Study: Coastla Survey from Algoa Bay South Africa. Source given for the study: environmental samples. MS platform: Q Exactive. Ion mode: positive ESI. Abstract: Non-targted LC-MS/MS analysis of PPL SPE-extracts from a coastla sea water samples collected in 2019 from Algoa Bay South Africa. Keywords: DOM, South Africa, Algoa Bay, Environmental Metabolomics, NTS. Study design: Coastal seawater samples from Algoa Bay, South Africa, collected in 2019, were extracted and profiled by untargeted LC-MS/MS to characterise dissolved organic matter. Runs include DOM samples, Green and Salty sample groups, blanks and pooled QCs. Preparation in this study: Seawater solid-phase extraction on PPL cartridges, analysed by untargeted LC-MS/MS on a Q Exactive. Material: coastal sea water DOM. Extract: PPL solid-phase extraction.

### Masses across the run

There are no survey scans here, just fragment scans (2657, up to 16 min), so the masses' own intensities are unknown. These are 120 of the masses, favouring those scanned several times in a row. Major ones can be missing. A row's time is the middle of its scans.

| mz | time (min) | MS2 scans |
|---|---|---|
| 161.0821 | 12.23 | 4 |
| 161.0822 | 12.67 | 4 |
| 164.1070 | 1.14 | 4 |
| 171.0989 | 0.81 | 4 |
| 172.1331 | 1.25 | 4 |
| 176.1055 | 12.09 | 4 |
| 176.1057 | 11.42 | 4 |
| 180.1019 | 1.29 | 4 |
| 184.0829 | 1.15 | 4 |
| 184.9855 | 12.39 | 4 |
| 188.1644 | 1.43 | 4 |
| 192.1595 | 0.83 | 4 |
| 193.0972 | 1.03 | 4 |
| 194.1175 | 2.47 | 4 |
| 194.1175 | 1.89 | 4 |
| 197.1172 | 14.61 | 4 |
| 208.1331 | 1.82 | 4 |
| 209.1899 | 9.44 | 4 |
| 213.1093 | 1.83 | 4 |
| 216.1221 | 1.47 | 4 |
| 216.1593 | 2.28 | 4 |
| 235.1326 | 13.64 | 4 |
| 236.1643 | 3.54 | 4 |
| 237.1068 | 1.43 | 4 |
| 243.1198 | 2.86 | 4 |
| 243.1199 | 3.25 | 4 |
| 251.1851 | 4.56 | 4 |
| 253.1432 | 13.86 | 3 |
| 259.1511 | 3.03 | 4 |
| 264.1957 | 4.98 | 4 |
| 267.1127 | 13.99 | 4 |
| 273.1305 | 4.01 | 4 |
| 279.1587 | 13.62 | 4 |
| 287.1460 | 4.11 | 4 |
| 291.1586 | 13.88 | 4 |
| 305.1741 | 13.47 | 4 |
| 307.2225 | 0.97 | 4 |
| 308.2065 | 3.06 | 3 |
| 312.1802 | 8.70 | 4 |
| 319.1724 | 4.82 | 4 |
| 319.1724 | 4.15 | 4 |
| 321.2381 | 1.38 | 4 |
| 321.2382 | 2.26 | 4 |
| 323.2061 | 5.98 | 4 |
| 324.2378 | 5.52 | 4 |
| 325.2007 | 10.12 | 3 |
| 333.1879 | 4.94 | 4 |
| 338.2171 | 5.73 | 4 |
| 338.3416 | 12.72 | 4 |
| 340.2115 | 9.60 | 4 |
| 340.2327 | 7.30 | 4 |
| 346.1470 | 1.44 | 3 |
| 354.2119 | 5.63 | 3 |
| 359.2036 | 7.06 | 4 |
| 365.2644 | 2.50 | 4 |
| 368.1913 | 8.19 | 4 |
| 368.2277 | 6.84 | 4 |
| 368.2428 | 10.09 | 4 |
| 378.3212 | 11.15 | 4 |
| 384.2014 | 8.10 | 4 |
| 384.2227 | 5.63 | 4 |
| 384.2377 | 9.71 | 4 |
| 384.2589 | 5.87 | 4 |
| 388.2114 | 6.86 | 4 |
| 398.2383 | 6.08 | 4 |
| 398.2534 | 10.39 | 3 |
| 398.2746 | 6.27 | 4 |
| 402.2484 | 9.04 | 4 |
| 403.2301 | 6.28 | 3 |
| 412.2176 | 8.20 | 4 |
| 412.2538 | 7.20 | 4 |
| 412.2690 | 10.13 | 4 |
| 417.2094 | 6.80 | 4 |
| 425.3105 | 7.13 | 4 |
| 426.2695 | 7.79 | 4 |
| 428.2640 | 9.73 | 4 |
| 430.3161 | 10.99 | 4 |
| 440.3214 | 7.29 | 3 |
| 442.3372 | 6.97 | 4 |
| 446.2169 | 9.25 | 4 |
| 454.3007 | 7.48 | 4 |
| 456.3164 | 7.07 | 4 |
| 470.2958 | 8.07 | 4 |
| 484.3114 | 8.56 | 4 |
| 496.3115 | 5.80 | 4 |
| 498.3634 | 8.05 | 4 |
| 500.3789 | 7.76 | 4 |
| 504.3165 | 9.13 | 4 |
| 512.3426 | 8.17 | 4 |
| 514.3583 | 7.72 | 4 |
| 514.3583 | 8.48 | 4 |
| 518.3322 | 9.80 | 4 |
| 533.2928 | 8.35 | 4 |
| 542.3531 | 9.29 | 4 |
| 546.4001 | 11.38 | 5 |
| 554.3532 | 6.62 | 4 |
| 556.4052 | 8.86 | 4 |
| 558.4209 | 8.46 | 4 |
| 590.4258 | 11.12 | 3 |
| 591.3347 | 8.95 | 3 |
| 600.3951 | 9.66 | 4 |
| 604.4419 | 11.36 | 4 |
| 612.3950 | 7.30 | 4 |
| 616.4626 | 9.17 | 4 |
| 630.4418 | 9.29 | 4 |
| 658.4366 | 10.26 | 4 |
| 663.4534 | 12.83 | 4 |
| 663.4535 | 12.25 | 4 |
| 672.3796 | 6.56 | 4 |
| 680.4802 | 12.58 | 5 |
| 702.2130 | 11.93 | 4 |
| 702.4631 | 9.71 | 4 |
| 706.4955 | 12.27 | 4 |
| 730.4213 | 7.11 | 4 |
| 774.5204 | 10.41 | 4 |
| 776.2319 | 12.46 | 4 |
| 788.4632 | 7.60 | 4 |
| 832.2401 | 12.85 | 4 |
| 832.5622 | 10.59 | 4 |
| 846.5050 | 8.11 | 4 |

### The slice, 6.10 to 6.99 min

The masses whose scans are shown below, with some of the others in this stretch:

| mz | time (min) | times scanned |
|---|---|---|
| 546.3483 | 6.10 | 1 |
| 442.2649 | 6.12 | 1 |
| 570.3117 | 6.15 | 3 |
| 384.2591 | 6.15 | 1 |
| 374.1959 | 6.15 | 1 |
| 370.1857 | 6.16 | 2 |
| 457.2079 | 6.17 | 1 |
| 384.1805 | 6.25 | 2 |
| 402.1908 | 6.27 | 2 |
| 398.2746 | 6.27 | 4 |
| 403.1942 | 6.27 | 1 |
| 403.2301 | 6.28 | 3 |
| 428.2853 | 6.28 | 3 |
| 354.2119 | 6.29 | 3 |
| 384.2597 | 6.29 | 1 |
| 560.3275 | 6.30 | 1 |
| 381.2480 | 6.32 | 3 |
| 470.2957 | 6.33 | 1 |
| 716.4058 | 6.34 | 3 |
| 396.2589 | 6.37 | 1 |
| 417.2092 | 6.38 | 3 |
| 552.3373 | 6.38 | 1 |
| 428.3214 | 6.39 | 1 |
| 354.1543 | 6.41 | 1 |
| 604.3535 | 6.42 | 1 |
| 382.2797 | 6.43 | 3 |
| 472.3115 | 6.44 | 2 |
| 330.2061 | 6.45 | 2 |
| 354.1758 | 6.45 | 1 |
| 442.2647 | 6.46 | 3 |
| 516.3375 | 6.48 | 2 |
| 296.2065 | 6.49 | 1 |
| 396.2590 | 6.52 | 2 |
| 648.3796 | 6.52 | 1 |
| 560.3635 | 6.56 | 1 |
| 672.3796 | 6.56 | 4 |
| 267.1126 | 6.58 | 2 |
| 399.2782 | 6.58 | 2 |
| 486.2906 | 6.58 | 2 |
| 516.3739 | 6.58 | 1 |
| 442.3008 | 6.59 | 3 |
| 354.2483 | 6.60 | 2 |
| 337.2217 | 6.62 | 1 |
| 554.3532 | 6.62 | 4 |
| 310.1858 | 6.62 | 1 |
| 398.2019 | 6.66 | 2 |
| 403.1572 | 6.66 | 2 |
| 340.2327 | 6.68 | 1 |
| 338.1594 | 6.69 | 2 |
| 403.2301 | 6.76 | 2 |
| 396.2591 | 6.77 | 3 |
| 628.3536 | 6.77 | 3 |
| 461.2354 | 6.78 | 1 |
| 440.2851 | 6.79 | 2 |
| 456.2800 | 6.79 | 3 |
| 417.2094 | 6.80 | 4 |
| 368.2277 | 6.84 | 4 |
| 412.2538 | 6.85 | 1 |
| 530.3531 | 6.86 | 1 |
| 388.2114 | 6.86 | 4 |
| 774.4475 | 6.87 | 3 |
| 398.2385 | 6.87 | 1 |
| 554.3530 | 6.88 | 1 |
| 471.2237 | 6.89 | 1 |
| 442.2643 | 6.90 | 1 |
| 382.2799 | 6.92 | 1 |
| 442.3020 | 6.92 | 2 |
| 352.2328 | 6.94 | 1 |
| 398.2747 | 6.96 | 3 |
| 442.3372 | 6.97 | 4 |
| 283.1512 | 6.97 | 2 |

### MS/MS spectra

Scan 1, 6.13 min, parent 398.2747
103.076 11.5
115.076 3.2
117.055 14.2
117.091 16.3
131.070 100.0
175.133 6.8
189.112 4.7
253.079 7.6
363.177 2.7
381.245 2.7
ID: Ion C18H40NO8+, likely [M+NH4]+ of C18H36O8; structure open. Likely class: Organooxygen compounds.
Ranked candidates for C18H36O8 [M+NH4]+: CC(O)COC(C)COC(C)COC(C)COC(C)COC(C)C(=O)O (in silico), p=0.14; CC(O)COC(C)COC(C)COC(C)C(=O)OC(C)COC(C)CO, p=0.05; something else, p=0.81
Assigned peaks: m/z 103.076 C5H11O2+; m/z 117.055 C5H9O3+; m/z 117.091 C6H13O2+; m/z 131.070 C6H11O3+; m/z 175.133 C9H19O3+; m/z 189.112 C9H17O4+

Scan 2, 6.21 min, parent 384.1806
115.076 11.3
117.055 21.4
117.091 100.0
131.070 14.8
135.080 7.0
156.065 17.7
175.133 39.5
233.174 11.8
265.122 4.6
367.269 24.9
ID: Composition C22H26NO5+; not identified further. Another ion of the same compound would help confirm this.
Assigned peaks: m/z 115.076 C6H11O2+; m/z 117.055 C5H9O3+; m/z 117.091 C6H13O2+; m/z 131.070 C6H11O3+; m/z 135.080 C9H11O+; m/z 156.065 C7H10NO3+; m/z 175.133 C9H19O3+; m/z 265.122 C18H17O2+

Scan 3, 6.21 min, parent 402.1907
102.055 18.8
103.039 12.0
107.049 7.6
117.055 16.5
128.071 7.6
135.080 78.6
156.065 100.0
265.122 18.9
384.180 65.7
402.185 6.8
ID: Ion C22H28NO6+, likely [M+H]+ of C22H27NO6; structure open.
Assigned peaks: m/z 102.055 C4H8NO2+; m/z 103.039 C4H7O3+; m/z 107.049 C7H7O+; m/z 117.055 C5H9O3+; m/z 128.071 C6H10NO2+; m/z 135.080 C9H11O+; m/z 156.065 C7H10NO3+; m/z 265.122 C18H17O2+; m/z 384.180 C22H26NO5+ (loss of H2O)

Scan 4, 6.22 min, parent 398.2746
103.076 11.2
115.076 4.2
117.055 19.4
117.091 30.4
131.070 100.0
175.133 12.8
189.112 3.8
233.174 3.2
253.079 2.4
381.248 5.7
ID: Ion C18H40NO8+, likely [M+NH4]+ of C18H36O8; structure open. Likely class: Organooxygen compounds.
Ranked candidates for C18H36O8 [M+NH4]+: CC(O)COC(C)COC(C)COC(C)COC(C)COC(C)C(=O)O (in silico), p=0.14; CC(O)COC(C)COC(C)COC(C)C(=O)OC(C)COC(C)CO, p=0.05; something else, p=0.81
Assigned peaks: m/z 103.076 C5H11O2+; m/z 115.076 C6H11O2+; m/z 117.055 C5H9O3+; m/z 117.091 C6H13O2+; m/z 131.070 C6H11O3+; m/z 175.133 C9H19O3+; m/z 381.248 C18H37O8+ (loss of NH3)

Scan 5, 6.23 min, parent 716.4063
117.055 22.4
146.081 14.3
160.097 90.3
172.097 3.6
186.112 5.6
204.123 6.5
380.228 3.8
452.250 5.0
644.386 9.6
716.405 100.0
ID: Precursor ion composition C32H62NO16+; no structure assigned.
Assigned peaks: m/z 117.055 C5H9O3+; m/z 146.081 C6H12NO3+; m/z 160.097 C7H14NO3+; m/z 186.112 C9H16NO3+; m/z 204.123 C9H18NO4+; m/z 380.228 C17H34NO8+; m/z 452.250 C20H38NO10+; m/z 644.386 C29H58NO14+ (loss of C3H4O2); m/z 716.405 precursor

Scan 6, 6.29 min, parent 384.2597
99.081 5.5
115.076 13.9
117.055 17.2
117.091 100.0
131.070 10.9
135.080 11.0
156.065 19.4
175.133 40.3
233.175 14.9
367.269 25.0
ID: Ion C17H38NO8+, likely [M+NH4]+ of C17H34O8; structure open.
Assigned peaks: m/z 99.081 C6H11O+; m/z 115.076 C6H11O2+; m/z 117.055 C5H9O3+; m/z 117.091 C6H13O2+; m/z 131.070 C6H11O3+; m/z 135.080 C9H11O+; m/z 156.065 C7H10NO3+; m/z 175.133 C9H19O3+; m/z 233.175 C12H25O4+

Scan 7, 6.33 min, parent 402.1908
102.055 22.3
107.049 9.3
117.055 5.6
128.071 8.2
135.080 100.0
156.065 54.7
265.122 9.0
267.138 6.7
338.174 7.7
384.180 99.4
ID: Ion C22H28NO6+, likely [M+H]+ of C22H27NO6; structure open.
Assigned peaks: m/z 102.055 C4H8NO2+; m/z 107.049 C7H7O+; m/z 117.055 C5H9O3+; m/z 128.071 C6H10NO2+; m/z 135.080 C9H11O+; m/z 156.065 C7H10NO3+; m/z 265.122 C18H17O2+; m/z 267.138 C18H19O2+; m/z 338.174 C21H24NO3+ (loss of CH2O2 + H2O); m/z 384.180 C22H26NO5+ (loss of H2O)

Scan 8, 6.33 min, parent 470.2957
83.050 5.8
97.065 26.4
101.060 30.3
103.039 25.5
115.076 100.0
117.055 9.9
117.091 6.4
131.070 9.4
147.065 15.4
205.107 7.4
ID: Tentative composition C21H44NO10+.
Assigned peaks: m/z 83.050 C5H7O+; m/z 97.065 C6H9O+; m/z 101.060 C5H9O2+; m/z 103.039 C4H7O3+; m/z 115.076 C6H11O2+; m/z 117.055 C5H9O3+; m/z 117.091 C6H13O2+; m/z 131.070 C6H11O3+; m/z 147.065 C6H11O4+; m/z 205.107 C9H17O5+

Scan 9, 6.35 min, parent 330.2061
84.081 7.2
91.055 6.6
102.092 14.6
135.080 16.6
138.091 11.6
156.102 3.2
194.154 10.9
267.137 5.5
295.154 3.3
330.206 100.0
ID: Composition C20H28NO3+; not identified further.
Ranked candidates for C20H28NO3 [M]+: CCCC[N+]1(C)C2CC(OC(=O)Cc3ccccc3)CC1C1OC12, p=0.14; something else, p=0.86
Assigned peaks: m/z 84.081 C5H10N+; m/z 91.055 C7H7+; m/z 102.092 C5H12NO+; m/z 135.080 C9H11O+; m/z 138.091 C8H12NO+; m/z 156.102 C8H14NO2+; m/z 194.154 C12H20NO+; m/z 267.137 C18H19O2+; m/z 330.206 precursor

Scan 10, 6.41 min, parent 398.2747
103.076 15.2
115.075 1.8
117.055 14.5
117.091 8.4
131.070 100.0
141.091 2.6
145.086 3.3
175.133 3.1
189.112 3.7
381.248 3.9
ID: Ion C18H40NO8+, likely [M+NH4]+ of C18H36O8; structure open.
Ranked candidates for C18H36O8 [M+NH4]+: CC(O)COC(C)COC(C)COC(C)COC(C)COC(C)C(=O)O (in silico), p=0.14; CC(O)COC(C)COC(C)COC(C)C(=O)OC(C)COC(C)CO, p=0.05; something else, p=0.81
Assigned peaks: m/z 103.076 C5H11O2+; m/z 117.055 C5H9O3+; m/z 117.091 C6H13O2+; m/z 131.070 C6H11O3+

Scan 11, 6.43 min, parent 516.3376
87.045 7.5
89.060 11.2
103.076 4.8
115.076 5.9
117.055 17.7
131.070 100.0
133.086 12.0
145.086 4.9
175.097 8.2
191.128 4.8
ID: Ion C23H50NO11+, likely [M+NH4]+ of C23H46O11; structure open.
Assigned peaks: m/z 87.045 C4H7O2+; m/z 89.060 C4H9O2+; m/z 103.076 C5H11O2+; m/z 115.076 C6H11O2+; m/z 117.055 C5H9O3+; m/z 131.070 C6H11O3+; m/z 133.086 C6H13O3+; m/z 145.086 C7H13O3+; m/z 175.097 C8H15O4+; m/z 191.128 C9H19O4+

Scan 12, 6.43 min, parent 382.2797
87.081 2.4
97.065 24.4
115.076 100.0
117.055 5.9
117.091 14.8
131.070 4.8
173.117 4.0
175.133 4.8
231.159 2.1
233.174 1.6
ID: Ion C18H40NO7+, likely [M+NH4]+ of C18H36O7; structure open. Likely class: Organooxygen compounds.
Ranked candidates for C18H36O7 [M+NH4]+: CC(O)COC(C)COC(C)COC(C)COC(C)COCC1CO1 (in silico), p=0.07; CC(O)COC(C)COCC(C)OCC(C)OCC1COC(C)(C)O1, p=0.04; CC(=O)COCC(C)OCC(C)OCC(C)OCC(C)OCC(C)O (in silico), p=0.03; something else, p=0.86
Assigned peaks: m/z 97.065 C6H9O+; m/z 115.076 C6H11O2+; m/z 117.055 C5H9O3+; m/z 117.091 C6H13O2+; m/z 131.070 C6H11O3+; m/z 175.133 C9H19O3+

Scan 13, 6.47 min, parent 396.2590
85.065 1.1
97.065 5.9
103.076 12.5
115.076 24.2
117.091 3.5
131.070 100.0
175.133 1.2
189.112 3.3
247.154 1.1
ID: Tentative composition C18H38NO8+.
Assigned peaks: m/z 97.065 C6H9O+; m/z 103.076 C5H11O2+; m/z 115.076 C6H11O2+; m/z 131.070 C6H11O3+

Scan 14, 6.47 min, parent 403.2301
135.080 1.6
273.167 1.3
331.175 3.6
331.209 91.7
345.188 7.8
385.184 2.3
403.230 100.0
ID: This mass peaks at the same time as that of scan 1, and together they fit one molecule, C18H36O8, as [M+NH4]+ there and [M+Na]+ here. The ion is then C18H36NaO8+.
Ranked candidates for C18H36O8 [M+Na]+: CCC(C)COCCOCCOCCOCCOCCOCCC(=O)O, p=0.20; CC(O)COC(C)COC(C)COC(C)COC(C)COCCC(=O)O, p=0.18; CCCCCOCCOCCOCCOCCOCCOCCC(=O)O, p=0.05; something else, p=0.57
Assigned peaks: m/z 331.209 C15H32NaO6+ (loss of C3H4O2); m/z 345.188 C15H30NaO7+ (loss of C3H6O); m/z 403.230 precursor

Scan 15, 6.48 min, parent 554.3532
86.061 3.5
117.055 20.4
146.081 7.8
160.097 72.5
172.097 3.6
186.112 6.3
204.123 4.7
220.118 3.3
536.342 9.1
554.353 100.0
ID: Ion C26H52NO11+, likely [M+H]+ of C26H51NO11; structure open.
Assigned peaks: m/z 86.061 C4H8NO+; m/z 117.055 C5H9O3+; m/z 146.081 C6H12NO3+; m/z 160.097 C7H14NO3+; m/z 172.097 C8H14NO3+; m/z 186.112 C9H16NO3+; m/z 204.123 C9H18NO4+; m/z 220.118 C9H18NO5+; m/z 536.342 C26H50NO10+ (loss of H2O); m/z 554.353 precursor

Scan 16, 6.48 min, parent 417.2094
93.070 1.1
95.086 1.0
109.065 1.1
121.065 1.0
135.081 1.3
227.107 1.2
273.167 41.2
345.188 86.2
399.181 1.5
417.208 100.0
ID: Ion C18H34NaO9+, likely [M+Na]+ of C18H34O9; structure open. Likely class: Carboxylic acids and derivatives.
Ranked candidates for C18H34O9 [M+Na]+: O=C(O)CCOCCCOCCCOCCCOCCCOCCC(=O)O (in silico), p=0.15; C=CCOCCOCCOCCOCCOCCOCCOCCC(=O)O, p=0.08; something else, p=0.77
Assigned peaks: m/z 273.167 C12H26NaO5+; m/z 345.188 C15H30NaO7+ (loss of C3H4O2); m/z 417.208 precursor

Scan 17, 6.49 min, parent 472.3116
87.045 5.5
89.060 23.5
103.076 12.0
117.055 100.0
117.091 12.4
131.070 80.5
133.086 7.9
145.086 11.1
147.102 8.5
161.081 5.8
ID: Ion C21H46NO10+, likely [M+NH4]+ of C21H42O10; structure open. Likely class: Carboxylic acids and derivatives.
Ranked candidates for C21H42O10 [M+NH4]+: COC(=O)CCOCCOCCOCCOCCOCCOCCOCCOC(C)C, p=0.25; CCOCCOCCOCCOCCOCCOCCOCCOCCC(=O)OCC, p=0.12; CCCOCCOCCOCCOCCOCCOCCOCCOCCC(=O)OC, p=0.03; something else, p=0.60
Assigned peaks: m/z 87.045 C4H7O2+; m/z 89.060 C4H9O2+; m/z 103.076 C5H11O2+; m/z 117.055 C5H9O3+; m/z 117.091 C6H13O2+; m/z 131.070 C6H11O3+; m/z 133.086 C6H13O3+; m/z 145.086 C7H13O3+; m/z 147.102 C7H15O3+; m/z 161.081 C7H13O4+

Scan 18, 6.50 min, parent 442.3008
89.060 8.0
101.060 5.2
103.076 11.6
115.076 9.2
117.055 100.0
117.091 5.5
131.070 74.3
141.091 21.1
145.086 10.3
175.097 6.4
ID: Ion C20H44NO9+, likely [M+NH4]+ of C20H40O9; structure open.
Assigned peaks: m/z 89.060 C4H9O2+; m/z 101.060 C5H9O2+; m/z 103.076 C5H11O2+; m/z 115.076 C6H11O2+; m/z 117.055 C5H9O3+; m/z 117.091 C6H13O2+; m/z 131.070 C6H11O3+; m/z 141.091 C8H13O2+; m/z 145.086 C7H13O3+; m/z 175.097 C8H15O4+

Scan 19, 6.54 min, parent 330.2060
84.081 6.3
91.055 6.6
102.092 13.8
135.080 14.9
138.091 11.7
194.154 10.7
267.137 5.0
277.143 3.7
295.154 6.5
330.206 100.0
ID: Composition C20H28NO3+; not identified further.
Ranked candidates for C20H28NO3 [M]+: CCCC[N+]1(C)C2CC(OC(=O)Cc3ccccc3)CC1C1OC12, p=0.14; something else, p=0.86
Assigned peaks: m/z 84.081 C5H10N+; m/z 91.055 C7H7+; m/z 102.092 C5H12NO+; m/z 135.080 C9H11O+; m/z 138.091 C8H12NO+; m/z 194.154 C12H20NO+; m/z 267.137 C18H19O2+; m/z 330.206 precursor

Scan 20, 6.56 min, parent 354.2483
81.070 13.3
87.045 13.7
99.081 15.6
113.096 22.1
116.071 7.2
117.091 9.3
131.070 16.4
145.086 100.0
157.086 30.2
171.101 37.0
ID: Composition C16H36NO7+; not identified further.
Assigned peaks: m/z 81.070 C6H9+; m/z 87.045 C4H7O2+; m/z 99.081 C6H11O+; m/z 113.096 C7H13O+; m/z 117.091 C6H13O2+; m/z 131.070 C6H11O3+; m/z 145.086 C7H13O3+; m/z 157.086 C8H13O3+; m/z 171.101 C9H15O3+

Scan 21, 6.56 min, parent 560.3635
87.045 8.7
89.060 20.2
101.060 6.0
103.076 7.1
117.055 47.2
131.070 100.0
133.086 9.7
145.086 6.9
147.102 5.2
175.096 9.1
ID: Ion C25H54NO12+, likely [M+NH4]+ of C25H50O12; structure open.
Ranked candidates for C25H50O12 [M+NH4]+: COC(=O)CCOCCOCCOCCOCCOCCOCCOCCOCCOCCOC(C)C, p=0.18; CCCCOCCOCCOCCOCCOCCOCCOCCOCCOCCOCC(=O)OC, p=0.06; CCOCCOCCOCCOCCOCCOCCOCCOCCOCCOCCC(=O)OCC, p=0.04; CC(C)(C)OC(=O)CCOCCOCCOCCOCCOCCOCCOCCOCCOCCO, p=0.04; something else, p=0.68
Assigned peaks: m/z 87.045 C4H7O2+; m/z 89.060 C4H9O2+; m/z 101.060 C5H9O2+; m/z 103.076 C5H11O2+; m/z 117.055 C5H9O3+; m/z 131.070 C6H11O3+; m/z 133.086 C6H13O3+; m/z 145.086 C7H13O3+; m/z 147.102 C7H15O3+; m/z 175.096 C8H15O4+

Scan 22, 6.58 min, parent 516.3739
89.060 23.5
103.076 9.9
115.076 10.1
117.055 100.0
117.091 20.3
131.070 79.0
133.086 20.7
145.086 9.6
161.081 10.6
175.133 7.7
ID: Ion C24H54NO10+, likely [M+NH4]+ of C24H50O10; structure open. Likely class: Organooxygen compounds.
Assigned peaks: m/z 89.060 C4H9O2+; m/z 103.076 C5H11O2+; m/z 115.076 C6H11O2+; m/z 117.055 C5H9O3+; m/z 117.091 C6H13O2+; m/z 131.070 C6H11O3+; m/z 133.086 C6H13O3+; m/z 145.086 C7H13O3+; m/z 161.081 C7H13O4+; m/z 175.133 C9H19O3+

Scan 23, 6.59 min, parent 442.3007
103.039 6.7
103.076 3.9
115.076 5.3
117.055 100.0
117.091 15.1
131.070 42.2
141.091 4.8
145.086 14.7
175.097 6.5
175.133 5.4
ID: Ion C20H44NO9+, likely [M+NH4]+ of C20H40O9; structure open.
Assigned peaks: m/z 103.039 C4H7O3+; m/z 115.076 C6H11O2+; m/z 117.055 C5H9O3+; m/z 117.091 C6H13O2+; m/z 131.070 C6H11O3+; m/z 141.091 C8H13O2+; m/z 145.086 C7H13O3+; m/z 175.097 C8H15O4+; m/z 175.133 C9H19O3+

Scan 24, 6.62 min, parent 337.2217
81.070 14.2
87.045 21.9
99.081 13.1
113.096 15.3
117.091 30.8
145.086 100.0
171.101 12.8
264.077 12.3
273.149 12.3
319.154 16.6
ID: Tentative composition C16H33O7+. Another ion of the same compound would help confirm this.
Assigned peaks: m/z 81.070 C6H9+; m/z 87.045 C4H7O2+; m/z 99.081 C6H11O+; m/z 113.096 C7H13O+; m/z 117.091 C6H13O2+; m/z 145.086 C7H13O3+; m/z 171.101 C9H15O3+

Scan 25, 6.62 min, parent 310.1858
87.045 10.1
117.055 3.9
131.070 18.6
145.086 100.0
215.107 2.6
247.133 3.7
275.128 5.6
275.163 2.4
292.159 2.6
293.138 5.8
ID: Ion C13H28NO7+, likely [M+NH4]+ of C13H24O7; structure open.
Assigned peaks: m/z 87.045 C4H7O2+; m/z 131.070 C6H11O3+; m/z 145.086 C7H13O3+

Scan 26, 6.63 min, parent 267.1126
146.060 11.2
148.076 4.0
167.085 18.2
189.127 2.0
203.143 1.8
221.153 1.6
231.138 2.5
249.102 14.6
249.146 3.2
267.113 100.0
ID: Ion C16H15N2O2+, likely [M+H]+ of C16H14N2O2; structure open.
Assigned peaks: m/z 146.060 C9H8NO+; m/z 148.076 C9H10NO+; m/z 167.085 C13H11+; m/z 249.102 C16H13N2O+ (loss of H2O); m/z 267.113 precursor

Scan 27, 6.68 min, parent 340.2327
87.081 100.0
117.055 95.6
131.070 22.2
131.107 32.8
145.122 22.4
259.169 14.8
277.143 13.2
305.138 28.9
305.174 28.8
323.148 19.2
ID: Tentative composition C15H34NO7+. The call may need more than this one scan.
Assigned peaks: m/z 87.081 C5H11O+; m/z 117.055 C5H9O3+; m/z 131.070 C6H11O3+; m/z 131.107 C7H15O2+; m/z 145.122 C8H17O2+

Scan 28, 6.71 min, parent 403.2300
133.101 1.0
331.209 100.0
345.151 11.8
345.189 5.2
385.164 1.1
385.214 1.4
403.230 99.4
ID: Ion C18H36NaO8+, likely [M+Na]+ of C18H36O8; structure open.
Ranked candidates for C18H36O8 [M+Na]+: CCC(C)COCCOCCOCCOCCOCCOCCC(=O)O, p=0.20; CC(O)COC(C)COC(C)COC(C)COC(C)COCCC(=O)O, p=0.18; CCCCCOCCOCCOCCOCCOCCOCCC(=O)O, p=0.05; something else, p=0.57
Assigned peaks: m/z 331.209 C15H32NaO6+ (loss of C3H4O2); m/z 345.151 C14H26NaO8+ (loss of C4H10); m/z 345.189 C15H30NaO7+ (loss of C3H6O); m/z 403.230 precursor

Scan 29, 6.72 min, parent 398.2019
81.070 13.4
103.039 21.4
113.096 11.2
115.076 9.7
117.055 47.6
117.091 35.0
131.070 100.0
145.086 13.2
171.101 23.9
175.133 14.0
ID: Candidate ion formulas, none certain: C16H32NO10+, score 0.87. The first would be C16H28O10 as [M+NH4]+. Under C16H32NO10+: peaks explained: 175.133 C9H19O3+, 171.101 C9H15O3+, 145.086 C7H13O3+, 131.070 C6H11O3+, 117.091 C6H13O2+, 117.055 C5H9O3+, 115.076 C6H11O2+, 113.096 C7H13O+, 103.039 C4H7O3+, 81.070 C6H9+.

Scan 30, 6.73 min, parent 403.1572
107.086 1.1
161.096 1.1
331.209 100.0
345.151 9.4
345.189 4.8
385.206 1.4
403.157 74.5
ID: Composition C16H28NaO10+; not identified further. Another ion of the same compound would help confirm this.

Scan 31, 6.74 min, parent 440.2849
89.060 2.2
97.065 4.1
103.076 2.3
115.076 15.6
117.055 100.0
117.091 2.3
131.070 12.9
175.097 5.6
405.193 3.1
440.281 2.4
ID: Ion C20H42NO9+, likely [M+NH4]+ of C20H38O9; structure open.
Assigned peaks: m/z 97.065 C6H9O+; m/z 115.076 C6H11O2+; m/z 117.055 C5H9O3+; m/z 131.070 C6H11O3+; m/z 175.097 C8H15O4+; m/z 440.281 precursor

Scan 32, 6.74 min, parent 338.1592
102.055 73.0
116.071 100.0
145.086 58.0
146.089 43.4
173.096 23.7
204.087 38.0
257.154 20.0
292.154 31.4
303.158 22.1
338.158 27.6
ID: Ion C17H24NO6+, likely [M+H]+ of C17H23NO6; structure open.
Assigned peaks: m/z 102.055 C4H8NO2+; m/z 116.071 C5H10NO2+; m/z 145.086 C7H13O3+; m/z 173.096 C12H13O+; m/z 204.087 C8H14NO5+; m/z 292.154 C16H22NO4+ (loss of CH2O2); m/z 338.158 precursor

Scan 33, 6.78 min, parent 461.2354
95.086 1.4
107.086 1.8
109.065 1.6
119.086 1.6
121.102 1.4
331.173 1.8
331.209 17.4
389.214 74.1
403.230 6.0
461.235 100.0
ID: Ion C20H38NaO10+, likely [M+Na]+ of C20H38O10; structure open.
Ranked candidates for C20H38O10 [M+Na]+: CC(COC(C)COC(C)COC(C)COC(C)COC(C)C(=O)O)OCC(=O)O (in silico), p=0.12; C=CCOCCOCCOCCOCCOCCOCCOCCOCCC(=O)O, p=0.07; something else, p=0.81
Assigned peaks: m/z 331.209 C15H32NaO6+; m/z 389.214 C17H34NaO8+ (loss of C3H4O2); m/z 403.230 C18H36NaO8+ (loss of C2H2O2); m/z 461.235 precursor

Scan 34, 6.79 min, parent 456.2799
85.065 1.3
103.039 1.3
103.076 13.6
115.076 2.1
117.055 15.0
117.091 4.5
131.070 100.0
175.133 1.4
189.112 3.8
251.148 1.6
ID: Elutes with scan 33, and the two masses fit one molecule, C20H38O10, as [M+Na]+ there and [M+NH4]+ here. That would make the ion C20H42NO10+.
Assigned peaks: m/z 103.076 C5H11O2+; m/z 117.055 C5H9O3+; m/z 117.091 C6H13O2+; m/z 131.070 C6H11O3+

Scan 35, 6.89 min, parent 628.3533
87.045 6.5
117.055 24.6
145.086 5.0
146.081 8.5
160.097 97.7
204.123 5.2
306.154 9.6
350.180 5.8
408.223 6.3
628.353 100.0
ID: Candidate ion formulas, none certain: C28H54NO14+, score 0.62; C32H56NO7P2+, score 0.36. The first would be C28H53NO14 as [M+H]+. Under C28H54NO14+: assigned ions: 408.223 C18H34NO9+, 350.180 C15H28NO8+, 306.154 C13H24NO7+, 204.123 C9H18NO4+, 160.097 C7H14NO3+, 146.081 C6H12NO3+, 145.086 C7H13O3+, 117.055 C5H9O3+, 87.045 C4H7O2+.

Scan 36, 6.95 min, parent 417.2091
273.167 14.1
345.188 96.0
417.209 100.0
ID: Ion C18H34NaO9+, likely [M+Na]+ of C18H34O9; structure open. Likely class: Carboxylic acids and derivatives.
Ranked candidates for C18H34O9 [M+Na]+: O=C(O)CCOCCCOCCCOCCCOCCCOCCC(=O)O (in silico), p=0.15; C=CCOCCOCCOCCOCCOCCOCCOCCC(=O)O, p=0.08; something else, p=0.77
Assigned peaks: m/z 273.167 C12H26NaO5+; m/z 345.188 C15H30NaO7+ (loss of C3H4O2); m/z 417.209 precursor

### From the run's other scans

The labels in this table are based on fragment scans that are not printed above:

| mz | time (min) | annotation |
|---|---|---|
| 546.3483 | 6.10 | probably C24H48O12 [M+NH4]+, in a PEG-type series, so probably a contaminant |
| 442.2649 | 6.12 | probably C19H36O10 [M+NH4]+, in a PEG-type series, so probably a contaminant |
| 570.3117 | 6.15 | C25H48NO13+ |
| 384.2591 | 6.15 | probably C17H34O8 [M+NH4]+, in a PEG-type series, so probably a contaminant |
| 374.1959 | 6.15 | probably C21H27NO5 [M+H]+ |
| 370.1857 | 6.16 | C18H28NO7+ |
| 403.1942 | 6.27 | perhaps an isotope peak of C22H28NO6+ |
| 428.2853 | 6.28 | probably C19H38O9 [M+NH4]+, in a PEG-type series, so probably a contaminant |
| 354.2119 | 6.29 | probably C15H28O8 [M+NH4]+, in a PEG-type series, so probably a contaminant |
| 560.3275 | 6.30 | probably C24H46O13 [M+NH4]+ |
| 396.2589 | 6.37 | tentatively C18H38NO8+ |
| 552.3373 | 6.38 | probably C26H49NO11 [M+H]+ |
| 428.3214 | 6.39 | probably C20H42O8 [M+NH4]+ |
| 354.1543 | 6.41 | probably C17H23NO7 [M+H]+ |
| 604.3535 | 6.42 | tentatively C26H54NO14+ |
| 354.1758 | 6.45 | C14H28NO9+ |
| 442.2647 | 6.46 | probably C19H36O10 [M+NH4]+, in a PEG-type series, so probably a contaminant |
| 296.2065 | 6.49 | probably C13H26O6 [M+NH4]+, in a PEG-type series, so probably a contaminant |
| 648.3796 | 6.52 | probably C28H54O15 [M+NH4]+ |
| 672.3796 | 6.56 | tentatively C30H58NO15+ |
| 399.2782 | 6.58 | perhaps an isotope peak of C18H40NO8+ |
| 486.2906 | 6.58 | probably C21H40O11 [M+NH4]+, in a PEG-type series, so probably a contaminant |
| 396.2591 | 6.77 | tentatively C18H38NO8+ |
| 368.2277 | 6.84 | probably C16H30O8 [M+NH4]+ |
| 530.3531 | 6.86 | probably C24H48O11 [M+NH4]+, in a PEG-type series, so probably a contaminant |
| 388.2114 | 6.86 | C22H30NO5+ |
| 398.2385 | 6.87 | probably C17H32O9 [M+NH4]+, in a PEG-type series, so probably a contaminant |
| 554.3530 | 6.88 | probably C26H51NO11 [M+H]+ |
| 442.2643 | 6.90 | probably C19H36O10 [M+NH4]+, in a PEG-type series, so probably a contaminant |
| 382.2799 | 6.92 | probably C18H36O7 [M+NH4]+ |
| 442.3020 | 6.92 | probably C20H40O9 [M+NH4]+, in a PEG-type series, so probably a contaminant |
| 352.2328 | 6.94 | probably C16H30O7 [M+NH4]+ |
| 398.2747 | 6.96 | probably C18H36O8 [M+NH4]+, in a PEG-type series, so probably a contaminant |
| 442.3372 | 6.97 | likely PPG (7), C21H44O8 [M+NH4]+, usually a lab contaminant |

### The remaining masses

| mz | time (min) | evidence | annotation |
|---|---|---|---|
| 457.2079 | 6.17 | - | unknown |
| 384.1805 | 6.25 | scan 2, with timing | probably [M+H-H2O]+ of the molecule that gives 402.1908 (C22H27NO6) |
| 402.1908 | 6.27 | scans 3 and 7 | probably C22H27NO6 [M+H]+ |
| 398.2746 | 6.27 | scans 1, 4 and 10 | probably C18H36O8 [M+NH4]+, in a PEG-type series, so probably a contaminant |
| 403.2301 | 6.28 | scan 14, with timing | probably [M+Na]+ of the molecule that gives 398.2746 (C18H36O8), in a PEG-type series, so probably a contaminant |
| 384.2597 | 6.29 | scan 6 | probably C17H34O8 [M+NH4]+, in a PEG-type series, so probably a contaminant |
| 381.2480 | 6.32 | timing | probably [M+H]+ of the molecule that gives 398.2746 (C18H36O8), in a PEG-type series, so probably a contaminant |
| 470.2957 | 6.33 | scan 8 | tentatively C21H44NO10+ |
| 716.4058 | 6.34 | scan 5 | C32H62NO16+ |
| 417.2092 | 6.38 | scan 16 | probably C18H34O9 [M+Na]+ |
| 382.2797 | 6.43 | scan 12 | probably C18H36O7 [M+NH4]+ |
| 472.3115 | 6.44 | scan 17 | probably C21H42O10 [M+NH4]+, in a PEG-type series, so probably a contaminant |
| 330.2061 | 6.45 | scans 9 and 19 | C20H28NO3+ |
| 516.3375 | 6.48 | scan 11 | probably C23H46O11 [M+NH4]+, in a PEG-type series, so probably a contaminant |
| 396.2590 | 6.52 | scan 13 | tentatively C18H38NO8+ |
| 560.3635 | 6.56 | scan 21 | probably C25H50O12 [M+NH4]+, in a PEG-type series, so probably a contaminant |
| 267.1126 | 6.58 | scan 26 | probably C16H14N2O2 [M+H]+ |
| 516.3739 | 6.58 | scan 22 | probably C24H50O10 [M+NH4]+ |
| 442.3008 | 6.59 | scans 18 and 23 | probably C20H40O9 [M+NH4]+, in a PEG-type series, so probably a contaminant |
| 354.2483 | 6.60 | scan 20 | C16H36NO7+, in a PEG-type series, so probably a contaminant |
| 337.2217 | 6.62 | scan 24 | tentatively C16H33O7+ |
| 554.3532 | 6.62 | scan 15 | probably C26H51NO11 [M+H]+ |
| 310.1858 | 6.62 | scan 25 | probably C13H24O7 [M+NH4]+, in a PEG-type series, so probably a contaminant |
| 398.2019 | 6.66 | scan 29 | unknown |
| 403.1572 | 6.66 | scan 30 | probably C16H28NaO10+ |
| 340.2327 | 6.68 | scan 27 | tentatively C15H34NO7+, in a PEG-type series, so probably a contaminant |
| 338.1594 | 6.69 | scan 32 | probably C17H23NO6 [M+H]+ |
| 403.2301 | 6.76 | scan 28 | probably C18H36O8 [M+Na]+ |
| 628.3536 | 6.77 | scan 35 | unknown |
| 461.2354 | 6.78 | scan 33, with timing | probably [M+Na]+ of the molecule that gives 456.2800 (C20H38O10) |
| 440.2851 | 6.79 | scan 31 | probably C20H38O9 [M+NH4]+ |
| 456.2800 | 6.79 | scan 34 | probably C20H38O10 [M+NH4]+ |
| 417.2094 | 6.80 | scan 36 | probably C18H34O9 [M+Na]+ |
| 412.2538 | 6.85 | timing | probably [M+NH4]+ of the molecule that gives 417.2094 (C18H34O9) |
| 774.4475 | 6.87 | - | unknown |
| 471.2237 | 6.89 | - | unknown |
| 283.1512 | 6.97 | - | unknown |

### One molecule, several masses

- At 6.27 min, 2 masses probably come from one molecule, C22H27NO6: 402.1908 [M+H]+ and 384.1805 [M+H-H2O]+.
- At 6.27 min, 3 masses probably come from one molecule, C18H36O8, in a PEG-type series, so probably a contaminant: 398.2746 [M+NH4]+, 381.2480 [M+H]+ and 403.2301 [M+Na]+.
- At 6.79 min, 2 masses probably come from one molecule, C20H38O10: 456.2800 [M+NH4]+ and 461.2354 [M+Na]+.
- At 6.80 min, 2 masses probably come from one molecule, C18H34O9: 417.2094 [M+Na]+ and 412.2538 [M+NH4]+.